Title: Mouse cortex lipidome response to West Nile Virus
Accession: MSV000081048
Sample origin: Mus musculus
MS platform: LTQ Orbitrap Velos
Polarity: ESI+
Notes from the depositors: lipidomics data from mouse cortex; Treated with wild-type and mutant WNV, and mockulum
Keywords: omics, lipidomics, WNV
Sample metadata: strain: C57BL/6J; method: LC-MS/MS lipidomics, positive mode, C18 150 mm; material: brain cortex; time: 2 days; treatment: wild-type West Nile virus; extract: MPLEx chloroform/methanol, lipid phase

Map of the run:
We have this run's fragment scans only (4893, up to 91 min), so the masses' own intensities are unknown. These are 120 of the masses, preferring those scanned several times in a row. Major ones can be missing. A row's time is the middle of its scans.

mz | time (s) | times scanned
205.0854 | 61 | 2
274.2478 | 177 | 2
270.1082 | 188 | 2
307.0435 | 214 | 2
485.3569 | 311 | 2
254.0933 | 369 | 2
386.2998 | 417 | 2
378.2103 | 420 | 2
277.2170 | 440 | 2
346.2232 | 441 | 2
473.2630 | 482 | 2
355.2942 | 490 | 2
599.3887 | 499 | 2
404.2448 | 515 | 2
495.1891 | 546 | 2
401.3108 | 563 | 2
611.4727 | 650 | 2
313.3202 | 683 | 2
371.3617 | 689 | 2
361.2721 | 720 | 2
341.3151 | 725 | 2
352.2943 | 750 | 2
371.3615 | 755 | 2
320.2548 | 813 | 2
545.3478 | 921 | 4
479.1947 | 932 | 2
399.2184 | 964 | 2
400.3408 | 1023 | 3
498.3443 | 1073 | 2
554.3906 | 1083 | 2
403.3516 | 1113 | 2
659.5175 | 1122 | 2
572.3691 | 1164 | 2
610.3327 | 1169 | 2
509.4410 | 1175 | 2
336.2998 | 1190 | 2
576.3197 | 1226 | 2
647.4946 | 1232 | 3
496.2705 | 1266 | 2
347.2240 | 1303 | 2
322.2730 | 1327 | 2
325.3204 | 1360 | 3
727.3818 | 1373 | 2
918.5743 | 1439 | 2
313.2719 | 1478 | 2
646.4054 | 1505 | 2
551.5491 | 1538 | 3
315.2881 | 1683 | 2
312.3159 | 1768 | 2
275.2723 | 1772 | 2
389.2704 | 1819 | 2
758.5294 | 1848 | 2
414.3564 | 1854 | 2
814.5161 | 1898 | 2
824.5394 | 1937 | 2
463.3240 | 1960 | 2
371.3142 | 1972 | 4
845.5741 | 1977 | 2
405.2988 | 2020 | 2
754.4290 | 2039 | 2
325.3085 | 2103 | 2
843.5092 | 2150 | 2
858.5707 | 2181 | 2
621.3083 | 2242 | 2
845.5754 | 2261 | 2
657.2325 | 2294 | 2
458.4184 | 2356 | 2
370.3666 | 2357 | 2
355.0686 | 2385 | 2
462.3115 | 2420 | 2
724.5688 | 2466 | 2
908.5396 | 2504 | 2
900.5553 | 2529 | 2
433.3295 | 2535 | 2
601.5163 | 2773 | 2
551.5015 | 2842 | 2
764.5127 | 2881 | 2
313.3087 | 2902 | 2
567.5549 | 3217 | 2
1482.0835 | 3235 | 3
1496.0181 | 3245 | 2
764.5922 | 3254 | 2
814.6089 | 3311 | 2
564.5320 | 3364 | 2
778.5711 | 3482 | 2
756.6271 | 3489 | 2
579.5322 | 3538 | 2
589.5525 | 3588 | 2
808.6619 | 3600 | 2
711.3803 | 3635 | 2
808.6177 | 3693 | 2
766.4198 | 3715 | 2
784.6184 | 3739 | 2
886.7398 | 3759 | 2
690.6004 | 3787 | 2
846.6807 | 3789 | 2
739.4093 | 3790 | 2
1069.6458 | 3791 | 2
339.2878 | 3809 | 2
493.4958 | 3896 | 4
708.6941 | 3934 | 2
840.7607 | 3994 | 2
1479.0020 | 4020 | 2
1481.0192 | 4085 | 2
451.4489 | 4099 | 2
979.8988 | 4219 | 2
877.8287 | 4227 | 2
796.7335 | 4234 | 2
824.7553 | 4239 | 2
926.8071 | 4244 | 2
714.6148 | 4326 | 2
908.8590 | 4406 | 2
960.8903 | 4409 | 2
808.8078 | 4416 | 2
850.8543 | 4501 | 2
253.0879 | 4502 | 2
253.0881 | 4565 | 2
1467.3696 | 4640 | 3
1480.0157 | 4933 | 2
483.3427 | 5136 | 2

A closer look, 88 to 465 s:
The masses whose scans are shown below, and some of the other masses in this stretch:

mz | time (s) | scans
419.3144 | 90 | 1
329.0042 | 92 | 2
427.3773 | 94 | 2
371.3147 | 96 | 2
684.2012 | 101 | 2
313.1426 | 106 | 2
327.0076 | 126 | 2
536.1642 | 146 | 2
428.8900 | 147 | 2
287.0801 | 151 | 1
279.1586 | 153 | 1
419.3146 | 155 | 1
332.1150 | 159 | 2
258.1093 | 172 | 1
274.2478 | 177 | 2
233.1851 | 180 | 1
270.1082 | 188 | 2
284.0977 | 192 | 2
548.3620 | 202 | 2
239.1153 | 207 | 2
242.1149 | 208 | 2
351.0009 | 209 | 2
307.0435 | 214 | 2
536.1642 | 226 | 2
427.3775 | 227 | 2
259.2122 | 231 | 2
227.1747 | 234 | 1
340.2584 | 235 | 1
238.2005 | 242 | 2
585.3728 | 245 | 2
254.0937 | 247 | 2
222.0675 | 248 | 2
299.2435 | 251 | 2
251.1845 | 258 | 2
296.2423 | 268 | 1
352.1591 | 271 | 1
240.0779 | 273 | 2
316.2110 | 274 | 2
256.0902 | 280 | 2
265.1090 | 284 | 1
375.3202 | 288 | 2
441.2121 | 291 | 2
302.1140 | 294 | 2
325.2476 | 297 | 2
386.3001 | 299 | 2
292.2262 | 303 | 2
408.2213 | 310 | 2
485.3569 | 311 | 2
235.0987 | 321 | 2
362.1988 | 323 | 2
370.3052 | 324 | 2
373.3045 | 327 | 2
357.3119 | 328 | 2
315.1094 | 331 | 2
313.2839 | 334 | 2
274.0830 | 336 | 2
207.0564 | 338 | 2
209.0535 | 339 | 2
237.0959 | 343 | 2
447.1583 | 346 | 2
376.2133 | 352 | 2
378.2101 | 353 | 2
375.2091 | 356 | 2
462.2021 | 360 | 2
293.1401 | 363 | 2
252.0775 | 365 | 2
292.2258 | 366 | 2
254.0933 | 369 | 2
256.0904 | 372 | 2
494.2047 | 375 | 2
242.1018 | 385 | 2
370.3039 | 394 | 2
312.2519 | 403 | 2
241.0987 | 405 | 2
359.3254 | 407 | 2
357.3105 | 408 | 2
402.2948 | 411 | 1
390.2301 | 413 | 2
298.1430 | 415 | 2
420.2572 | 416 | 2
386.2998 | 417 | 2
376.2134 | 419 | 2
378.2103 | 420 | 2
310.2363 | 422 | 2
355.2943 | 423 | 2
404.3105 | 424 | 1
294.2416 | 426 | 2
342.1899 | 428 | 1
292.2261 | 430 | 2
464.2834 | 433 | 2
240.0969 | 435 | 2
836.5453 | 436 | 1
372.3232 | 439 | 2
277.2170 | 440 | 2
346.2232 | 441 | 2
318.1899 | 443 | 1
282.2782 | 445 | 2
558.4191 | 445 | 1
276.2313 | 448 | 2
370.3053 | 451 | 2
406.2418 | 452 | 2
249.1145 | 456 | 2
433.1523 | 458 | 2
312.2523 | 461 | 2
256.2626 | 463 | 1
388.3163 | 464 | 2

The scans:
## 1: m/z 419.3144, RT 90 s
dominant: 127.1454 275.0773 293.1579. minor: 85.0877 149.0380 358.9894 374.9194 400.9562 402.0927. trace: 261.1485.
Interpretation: Ion formula probably C26H43O4+. Much of the strong signal is not assigned to this ion.

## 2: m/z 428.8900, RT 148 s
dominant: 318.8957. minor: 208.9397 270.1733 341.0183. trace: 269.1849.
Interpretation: Composition C9H16Cl6O4P+; not identified further. A better scan would help confirm this.

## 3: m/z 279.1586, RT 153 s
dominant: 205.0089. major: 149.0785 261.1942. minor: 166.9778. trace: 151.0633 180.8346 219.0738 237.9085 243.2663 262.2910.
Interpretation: Ion formula probably C16H23O4+. A better scan would help confirm this. Much of the strong signal is not assigned to this ion.

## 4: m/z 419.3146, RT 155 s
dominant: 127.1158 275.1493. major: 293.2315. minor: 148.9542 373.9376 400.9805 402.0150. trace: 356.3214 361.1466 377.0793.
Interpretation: Ion formula probably C26H43O4+. A better scan would help confirm this. Much of the strong signal is not assigned to this ion.

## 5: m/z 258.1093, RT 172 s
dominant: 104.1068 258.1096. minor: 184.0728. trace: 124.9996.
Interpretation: Composition C8H21NO6P+; not identified further. Class: Glycerophospholipids.
Assigned peaks:
104.1068: C5H14NO+
124.9996: C2H6O4P+
184.0728: C5H15NO4P+ (loss of C3H6O2)
258.1096: precursor

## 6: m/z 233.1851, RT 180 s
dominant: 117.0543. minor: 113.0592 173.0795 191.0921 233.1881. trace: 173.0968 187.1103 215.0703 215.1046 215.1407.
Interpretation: Low-mass fragments fit 117.0543 C5H9O3+. Ranked ion formulas (unconfirmed): C11H25N2O3+ 0.17. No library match.

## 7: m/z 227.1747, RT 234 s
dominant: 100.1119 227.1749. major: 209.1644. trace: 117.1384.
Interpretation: Composition C12H23N2O2+; not identified further.
Assigned peaks:
100.1119: C6H14N+
209.1644: C12H21N2O+ (loss of H2O)
227.1749: precursor

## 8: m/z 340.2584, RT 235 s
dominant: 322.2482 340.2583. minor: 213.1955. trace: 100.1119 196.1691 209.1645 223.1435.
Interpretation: Likely formula C18H33N3O3 ([M+H]+, ion C18H34N3O3+). Class: Lactams.
Chance of each structure for C18H33N3O3 [M+H]+:
O=C1CCCCCNC(=O)CCCCC(=O)NCCCCCCN1 (in silico) 0.18
O=C1CCCCCNC(=O)CCCCCNC(=O)CCCCCN1 0.16
something else 0.66
Assigned peaks:
209.1645: C12H21N2O+
213.1955: C12H25N2O+
322.2482: C18H32N3O2+ (loss of H2O)
340.2583: precursor

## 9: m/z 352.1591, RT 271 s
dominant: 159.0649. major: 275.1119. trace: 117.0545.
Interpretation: Likely formula C14H22O9 ([M+NH4]+, ion C14H26NO9+).
Chance of each structure for C14H22O9 [M+NH4]+:
[2-acetyloxy-3-(2,3-diacetyloxypropoxy)propyl] acetate, CC(=O)OCC(COCC(COC(C)=O)OC(C)=O)OC(C)=O 0.45
CC(=O)OCC(COC(C)=O)OC(COC(C)=O)COC(C)=O 0.13
CC(=O)OCC(COC(C)=O)OCC(COC(C)=O)OC(C)=O 0.09
something else 0.33
Assigned peaks:
159.0649: C7H11O4+
275.1119: C12H19O7+ (loss of C2H7NO2)

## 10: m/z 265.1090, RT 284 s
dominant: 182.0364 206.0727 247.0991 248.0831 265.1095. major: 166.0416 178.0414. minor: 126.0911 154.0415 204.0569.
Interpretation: Composition C14H18ClN2O+; not identified further.
Assigned peaks:
126.0911: C7H12NO+
154.0415: C8H9ClN+
166.0416: C9H9ClN+ (loss of C5H9NO)
178.0414: C10H9ClN+ (loss of C4H9NO)
182.0364: C9H9ClNO+ (loss of C5H9N)
204.0569: C12H11ClN+ (loss of C2H7NO)
206.0727: C12H13ClN+ (loss of C2H5NO)
247.0991: C14H16ClN2+ (loss of H2O)
248.0831: C14H15ClNO+ (loss of NH3)
265.1095: precursor

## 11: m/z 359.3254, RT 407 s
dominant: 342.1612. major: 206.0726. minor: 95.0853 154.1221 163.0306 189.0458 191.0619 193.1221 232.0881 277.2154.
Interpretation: Low-mass fragments fit 95.0853 C7H11+. No confident formula. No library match.

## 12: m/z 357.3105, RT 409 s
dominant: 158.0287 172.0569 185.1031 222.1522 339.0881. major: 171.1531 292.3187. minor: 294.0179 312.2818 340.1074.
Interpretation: Ion formula probably C20H41N2O3+. A better scan would help confirm this. Much of the strong signal is not assigned to this ion.

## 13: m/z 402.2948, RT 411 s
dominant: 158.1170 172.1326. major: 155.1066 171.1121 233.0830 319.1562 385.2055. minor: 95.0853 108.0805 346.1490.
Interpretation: Low-mass fragments fit 155.1066 C9H15O2+, 108.0805 C7H10N+, 95.0853 C7H11+. No confident formula. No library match.

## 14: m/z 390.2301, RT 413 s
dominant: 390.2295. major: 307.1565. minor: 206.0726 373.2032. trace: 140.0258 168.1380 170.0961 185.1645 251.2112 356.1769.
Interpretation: Precursor loses NH3 to 373.2032. Low-mass fragments fit 170.0961 C12H12N+. Ranked ion formulas (unconfirmed): C22H33ClN3O+ 0.35. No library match.

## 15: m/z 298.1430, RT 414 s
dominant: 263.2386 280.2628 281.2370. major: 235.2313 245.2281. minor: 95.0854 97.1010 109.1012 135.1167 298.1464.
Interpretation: Low-mass fragments fit 135.1167 C10H15+, 109.1012 C8H13+, 97.1010 C7H13+, 95.0854 C7H11+. No confident formula. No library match.

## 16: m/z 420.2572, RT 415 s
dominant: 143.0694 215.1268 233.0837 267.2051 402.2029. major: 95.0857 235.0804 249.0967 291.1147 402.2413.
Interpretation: Low-mass fragments fit 95.0857 C7H11+. No confident formula. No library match.

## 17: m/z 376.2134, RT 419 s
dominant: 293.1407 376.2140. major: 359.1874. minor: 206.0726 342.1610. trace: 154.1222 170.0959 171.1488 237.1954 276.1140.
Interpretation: Likely formula C21H30ClN3O ([M+H]+, ion C21H31ClN3O+).
Assigned peaks:
170.0959: C12H12N+
171.1488: C9H19N2O+
206.0726: C12H13ClN+
237.1954: C14H25N2O+
293.1407: C16H22ClN2O+ (loss of C5H9N)
359.1874: C21H28ClN2O+ (loss of NH3)
376.2140: precursor

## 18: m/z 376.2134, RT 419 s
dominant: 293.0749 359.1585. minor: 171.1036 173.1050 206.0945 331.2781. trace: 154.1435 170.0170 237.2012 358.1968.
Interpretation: Ion formula probably C21H31ClN3O+. A better scan would help confirm this. Much of the strong signal is not assigned to this ion.

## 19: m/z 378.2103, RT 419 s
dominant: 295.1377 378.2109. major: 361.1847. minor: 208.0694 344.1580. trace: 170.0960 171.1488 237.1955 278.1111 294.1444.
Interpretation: Ion formula probably C21H31ClN3O+. What was isolated is the M+2 isotope of that ion.

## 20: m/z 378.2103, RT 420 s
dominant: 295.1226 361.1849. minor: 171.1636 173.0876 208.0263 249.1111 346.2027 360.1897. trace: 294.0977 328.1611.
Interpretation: Ion formula probably C21H31ClN3O+. What was isolated is the M+2 isotope of that ion.

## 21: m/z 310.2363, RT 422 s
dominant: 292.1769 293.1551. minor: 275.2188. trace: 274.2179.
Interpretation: Composition C18H32NO3+; not identified further. A better scan would help confirm this. Much of the strong signal is not assigned to this ion.

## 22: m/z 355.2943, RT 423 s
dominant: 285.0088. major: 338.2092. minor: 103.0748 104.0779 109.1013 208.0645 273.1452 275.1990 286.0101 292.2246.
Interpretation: Reads as siloxane background ion.

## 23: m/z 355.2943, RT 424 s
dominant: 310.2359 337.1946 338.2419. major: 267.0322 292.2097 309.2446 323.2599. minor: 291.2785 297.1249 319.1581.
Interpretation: Ion formula probably C20H39N2O3+.

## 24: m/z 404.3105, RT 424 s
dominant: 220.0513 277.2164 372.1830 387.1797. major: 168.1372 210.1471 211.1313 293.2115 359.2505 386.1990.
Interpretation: No confident formula. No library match.

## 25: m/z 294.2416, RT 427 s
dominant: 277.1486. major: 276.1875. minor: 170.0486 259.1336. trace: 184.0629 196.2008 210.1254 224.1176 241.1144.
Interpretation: Composition C18H32NO2+; not identified further. A better scan would help confirm this. Much of the strong signal is not assigned to this ion.

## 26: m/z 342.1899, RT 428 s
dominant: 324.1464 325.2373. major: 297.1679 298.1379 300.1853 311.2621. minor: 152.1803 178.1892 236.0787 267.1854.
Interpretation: Ion formula probably C17H28NO6+. A better scan would help confirm this.

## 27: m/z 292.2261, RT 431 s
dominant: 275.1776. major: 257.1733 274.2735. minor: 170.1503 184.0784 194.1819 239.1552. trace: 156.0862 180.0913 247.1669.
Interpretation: Ion formula probably C18H30NO2+. Much of the strong signal is not assigned to this ion.

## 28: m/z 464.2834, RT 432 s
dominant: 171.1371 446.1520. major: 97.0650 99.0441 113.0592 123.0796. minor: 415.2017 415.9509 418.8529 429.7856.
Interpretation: Low-mass fragments fit 99.0441 C5H7O2+, 97.0650 C6H9O+. No confident formula. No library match.

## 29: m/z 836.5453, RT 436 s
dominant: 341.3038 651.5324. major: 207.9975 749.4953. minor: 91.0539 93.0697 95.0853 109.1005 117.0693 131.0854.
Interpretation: Composition C46H79NO10P+; not identified further.
Assigned peaks:
91.0539: C7H7+
93.0697: C7H9+
95.0853: C7H11+
109.1005: C8H13+
117.0693: C9H9+
131.0854: C10H11+
341.3038: C21H41O3+

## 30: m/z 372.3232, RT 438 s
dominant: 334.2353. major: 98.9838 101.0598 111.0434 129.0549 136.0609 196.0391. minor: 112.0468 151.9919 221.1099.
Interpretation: Low-mass fragments fit 129.0549 C6H9O3+, 101.0598 C5H9O2+. No confident formula. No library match.

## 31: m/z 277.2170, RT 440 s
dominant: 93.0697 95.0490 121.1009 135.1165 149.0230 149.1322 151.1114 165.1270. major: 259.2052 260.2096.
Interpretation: Low-mass fragments fit 165.1270 C11H17O+, 151.1114 C10H15O+, 149.1322 C11H17+, 135.1165 C10H15+, 121.1009 C9H13+, 95.0490 C6H7O+, 93.0697 C7H9+. No confident formula. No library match.

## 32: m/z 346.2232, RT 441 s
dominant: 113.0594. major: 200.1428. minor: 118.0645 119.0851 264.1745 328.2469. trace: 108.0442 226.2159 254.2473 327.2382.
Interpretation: Low-mass fragments fit 119.0851 C9H11+, 118.0645 C8H8N+, 113.0594 C6H9O2+. No confident formula. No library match.

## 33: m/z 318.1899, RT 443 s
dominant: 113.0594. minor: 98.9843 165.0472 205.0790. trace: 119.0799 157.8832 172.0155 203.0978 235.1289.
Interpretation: Ion formula probably C15H28NO6+. A better scan would help confirm this.
Assigned peaks:
113.0594: C6H9O2+

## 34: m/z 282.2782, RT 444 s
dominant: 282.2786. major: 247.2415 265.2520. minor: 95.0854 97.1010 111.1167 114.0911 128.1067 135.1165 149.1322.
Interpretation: A weak lead: FA 18:1 amide, C18H35NO, [M+H]+.
Assigned peaks:
95.0854: C7H11+
97.1010: C7H13+
111.1167: C8H15+
114.0911: C6H12NO+
128.1067: C7H14NO+
135.1165: C10H15+
149.1322: C11H17+
247.2415: C18H31+ (loss of H2O + NH3)
265.2520: C18H33O+ (loss of NH3)
282.2786: precursor

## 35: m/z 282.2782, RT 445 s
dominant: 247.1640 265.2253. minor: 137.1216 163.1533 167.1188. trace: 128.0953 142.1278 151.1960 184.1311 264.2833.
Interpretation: Ion formula probably C18H36NO+. Much of the strong signal is not assigned to this ion.

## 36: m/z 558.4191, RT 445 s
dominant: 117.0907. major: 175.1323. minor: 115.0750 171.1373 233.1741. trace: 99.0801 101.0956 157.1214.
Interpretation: Tentatively PPG (9), CC(O)COC(C)COC(C)COC(C)COC(C)COC(C)COC(C)COC(C)COC(C)CO (C27H56O10, [M+NH4]+).
Chance of each structure for C27H56O10 [M+NH4]+:
PPG (9), CC(O)COC(C)COC(C)COC(C)COC(C)COC(C)COC(C)COC(C)COC(C)CO 0.67
something else 0.33
Assigned peaks:
99.0801: C6H11O+
115.0750: C6H11O2+
117.0907: C6H13O2+
171.1373: C10H19O2+
175.1323: C9H19O3+
233.1741: C12H25O4+

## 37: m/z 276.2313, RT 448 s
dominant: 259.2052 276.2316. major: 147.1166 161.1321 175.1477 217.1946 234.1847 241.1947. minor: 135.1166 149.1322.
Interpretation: A weak lead: FA 18:4 amide, C18H29NO, [M+H]+.
Assigned peaks:
135.1166: C10H15+
147.1166: C11H15+
149.1322: C11H17+
161.1321: C12H17+
175.1477: C13H19+
217.1946: C16H25+ (loss of C2H5NO)
234.1847: C15H24NO+ (loss of C3H6)
241.1947: C18H25+ (loss of H2O + NH3)
259.2052: C18H27O+ (loss of NH3)
276.2316: precursor

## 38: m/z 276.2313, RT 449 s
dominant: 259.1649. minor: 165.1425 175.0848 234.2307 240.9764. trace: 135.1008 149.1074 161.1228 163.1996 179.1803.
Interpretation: Composition C18H30NO+; not identified further. A better scan would help confirm this. Much of the strong signal is not assigned to this ion.

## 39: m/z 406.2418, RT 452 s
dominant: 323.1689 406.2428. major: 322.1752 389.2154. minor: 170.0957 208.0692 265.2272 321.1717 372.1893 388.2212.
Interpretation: Precursor loses NH3 to 389.2154. Low-mass fragments fit 170.0957 C12H12N+. No confident formula. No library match.

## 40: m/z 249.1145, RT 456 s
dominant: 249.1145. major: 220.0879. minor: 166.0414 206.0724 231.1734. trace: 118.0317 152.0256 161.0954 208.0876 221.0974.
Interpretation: Ion formula probably C14H18ClN2+.
Assigned peaks:
152.0256: C8H7ClN+ (loss of C6H11N)
166.0414: C9H9ClN+ (loss of C5H9N)
206.0724: C12H13ClN+ (loss of C2H5N)
208.0876: C12H15ClN+ (loss of C2H3N)
220.0879: C13H15ClN+ (loss of CH3N)
249.1145: precursor

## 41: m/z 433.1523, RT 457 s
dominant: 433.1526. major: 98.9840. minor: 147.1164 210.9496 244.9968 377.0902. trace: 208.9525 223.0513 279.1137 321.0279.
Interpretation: Precursor loses C4H8 to 377.0902. Low-mass fragments fit 147.1164 C11H15+. No confident formula. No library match.

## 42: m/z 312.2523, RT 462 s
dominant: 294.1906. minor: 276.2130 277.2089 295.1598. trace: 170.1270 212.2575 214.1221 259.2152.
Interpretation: Ion formula probably C18H34NO3+. Another ion of the same compound would help confirm this. Much of the strong signal is not assigned to this ion.

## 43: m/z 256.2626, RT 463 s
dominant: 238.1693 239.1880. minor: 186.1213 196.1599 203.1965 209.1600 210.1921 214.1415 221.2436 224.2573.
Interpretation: Ion formula probably C16H34NO+. Much of the strong signal is not assigned to this ion.

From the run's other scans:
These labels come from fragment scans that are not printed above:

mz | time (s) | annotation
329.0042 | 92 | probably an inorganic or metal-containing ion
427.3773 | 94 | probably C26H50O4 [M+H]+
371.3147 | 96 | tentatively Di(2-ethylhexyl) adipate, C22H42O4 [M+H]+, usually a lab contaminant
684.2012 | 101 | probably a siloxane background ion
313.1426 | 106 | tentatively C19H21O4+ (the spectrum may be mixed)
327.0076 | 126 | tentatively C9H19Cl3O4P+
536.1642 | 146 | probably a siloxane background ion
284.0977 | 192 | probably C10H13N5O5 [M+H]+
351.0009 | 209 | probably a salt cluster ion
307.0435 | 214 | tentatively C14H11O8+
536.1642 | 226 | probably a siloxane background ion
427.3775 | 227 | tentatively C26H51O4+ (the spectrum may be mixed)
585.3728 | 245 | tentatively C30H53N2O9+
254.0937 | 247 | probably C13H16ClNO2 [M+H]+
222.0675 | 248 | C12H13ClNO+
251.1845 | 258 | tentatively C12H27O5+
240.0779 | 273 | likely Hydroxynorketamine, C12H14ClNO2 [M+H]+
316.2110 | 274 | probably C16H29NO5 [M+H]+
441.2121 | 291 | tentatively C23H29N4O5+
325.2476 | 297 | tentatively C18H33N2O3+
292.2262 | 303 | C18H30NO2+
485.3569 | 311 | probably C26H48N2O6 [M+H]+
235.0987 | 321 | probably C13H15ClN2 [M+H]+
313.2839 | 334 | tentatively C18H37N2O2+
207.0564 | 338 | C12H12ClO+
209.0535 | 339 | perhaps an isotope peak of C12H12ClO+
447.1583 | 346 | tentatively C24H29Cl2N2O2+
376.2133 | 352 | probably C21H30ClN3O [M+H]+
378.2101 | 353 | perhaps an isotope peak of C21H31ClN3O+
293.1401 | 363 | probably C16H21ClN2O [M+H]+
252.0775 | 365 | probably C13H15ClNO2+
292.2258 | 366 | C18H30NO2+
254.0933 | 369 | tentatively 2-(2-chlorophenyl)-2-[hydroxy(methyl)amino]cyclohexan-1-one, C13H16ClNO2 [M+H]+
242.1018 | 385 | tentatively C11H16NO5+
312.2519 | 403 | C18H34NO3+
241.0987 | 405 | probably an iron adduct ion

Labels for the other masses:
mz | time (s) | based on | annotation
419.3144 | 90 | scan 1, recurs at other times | tentatively C26H43O4+ (the spectrum may be mixed) (perhaps background, or a peak's tail)
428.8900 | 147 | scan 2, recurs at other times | probably C9H16Cl6O4P+ (perhaps background, or a peak's tail)
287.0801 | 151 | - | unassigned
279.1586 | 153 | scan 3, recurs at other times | tentatively C16H23O4+ (the spectrum may be mixed) (perhaps background, or a peak's tail)
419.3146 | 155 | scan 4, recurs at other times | tentatively C26H43O4+ (the spectrum may be mixed) (perhaps background, or a peak's tail)
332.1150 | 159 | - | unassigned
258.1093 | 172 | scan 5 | C8H21NO6P+
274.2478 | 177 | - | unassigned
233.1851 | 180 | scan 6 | unassigned
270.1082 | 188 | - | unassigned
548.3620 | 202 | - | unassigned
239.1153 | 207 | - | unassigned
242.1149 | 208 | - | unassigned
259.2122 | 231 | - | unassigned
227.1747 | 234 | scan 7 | C12H23N2O2+
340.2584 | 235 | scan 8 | probably C18H33N3O3 [M+H]+
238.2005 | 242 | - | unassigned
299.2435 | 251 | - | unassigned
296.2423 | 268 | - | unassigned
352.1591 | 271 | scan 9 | probably C14H22O9 [M+NH4]+
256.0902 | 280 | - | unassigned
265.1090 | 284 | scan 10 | C14H18ClN2O+
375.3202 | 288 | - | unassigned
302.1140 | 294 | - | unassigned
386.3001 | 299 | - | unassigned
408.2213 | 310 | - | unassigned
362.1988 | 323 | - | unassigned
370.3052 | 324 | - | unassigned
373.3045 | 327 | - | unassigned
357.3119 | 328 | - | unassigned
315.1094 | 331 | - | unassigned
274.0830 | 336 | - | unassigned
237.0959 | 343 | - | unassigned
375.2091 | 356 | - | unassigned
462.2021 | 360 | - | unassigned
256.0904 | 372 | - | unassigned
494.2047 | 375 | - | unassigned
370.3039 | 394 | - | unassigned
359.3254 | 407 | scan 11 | unassigned
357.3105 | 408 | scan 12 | tentatively C20H41N2O3+ (the spectrum may be mixed)
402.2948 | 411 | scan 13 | unassigned
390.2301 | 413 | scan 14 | unassigned
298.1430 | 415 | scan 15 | unassigned
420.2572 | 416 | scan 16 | unassigned
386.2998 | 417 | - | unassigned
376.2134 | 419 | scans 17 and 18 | probably C21H30ClN3O [M+H]+
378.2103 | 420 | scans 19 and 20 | perhaps an isotope peak of C21H31ClN3O+
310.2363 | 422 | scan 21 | probably C18H32NO3+ (the spectrum may be mixed)
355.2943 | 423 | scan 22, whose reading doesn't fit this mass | unassigned
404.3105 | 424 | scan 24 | unassigned
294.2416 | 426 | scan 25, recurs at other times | probably C18H32NO2+ (the spectrum may be mixed) (perhaps background, or a peak's tail)
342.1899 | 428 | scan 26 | tentatively C17H28NO6+
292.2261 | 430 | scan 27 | tentatively C18H30NO2+ (the spectrum may be mixed)
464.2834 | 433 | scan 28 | unassigned
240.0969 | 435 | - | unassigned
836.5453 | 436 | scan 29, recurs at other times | C46H79NO10P+ (perhaps background, or a peak's tail)
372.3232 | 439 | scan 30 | unassigned
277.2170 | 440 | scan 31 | unassigned
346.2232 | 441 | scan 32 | unassigned
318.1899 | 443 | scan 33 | tentatively C15H28NO6+
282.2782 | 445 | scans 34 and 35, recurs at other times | tentatively FA 18:1 amide, C18H35NO [M+H]+, usually a lab contaminant (perhaps background, or a peak's tail)
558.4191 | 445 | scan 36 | tentatively PPG (9), C27H56O10 [M+NH4]+, usually a lab contaminant
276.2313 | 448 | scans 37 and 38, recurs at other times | tentatively FA 18:4 amide, C18H29NO [M+H]+ (perhaps background, or a peak's tail)
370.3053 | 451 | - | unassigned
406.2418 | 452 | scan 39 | unassigned
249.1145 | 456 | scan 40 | tentatively C14H18ClN2+
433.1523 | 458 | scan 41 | unassigned
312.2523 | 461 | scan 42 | tentatively C18H34NO3+ (the spectrum may be mixed)
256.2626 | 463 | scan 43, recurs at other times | tentatively C16H34NO+ (the spectrum may be mixed) (perhaps background, or a peak's tail)
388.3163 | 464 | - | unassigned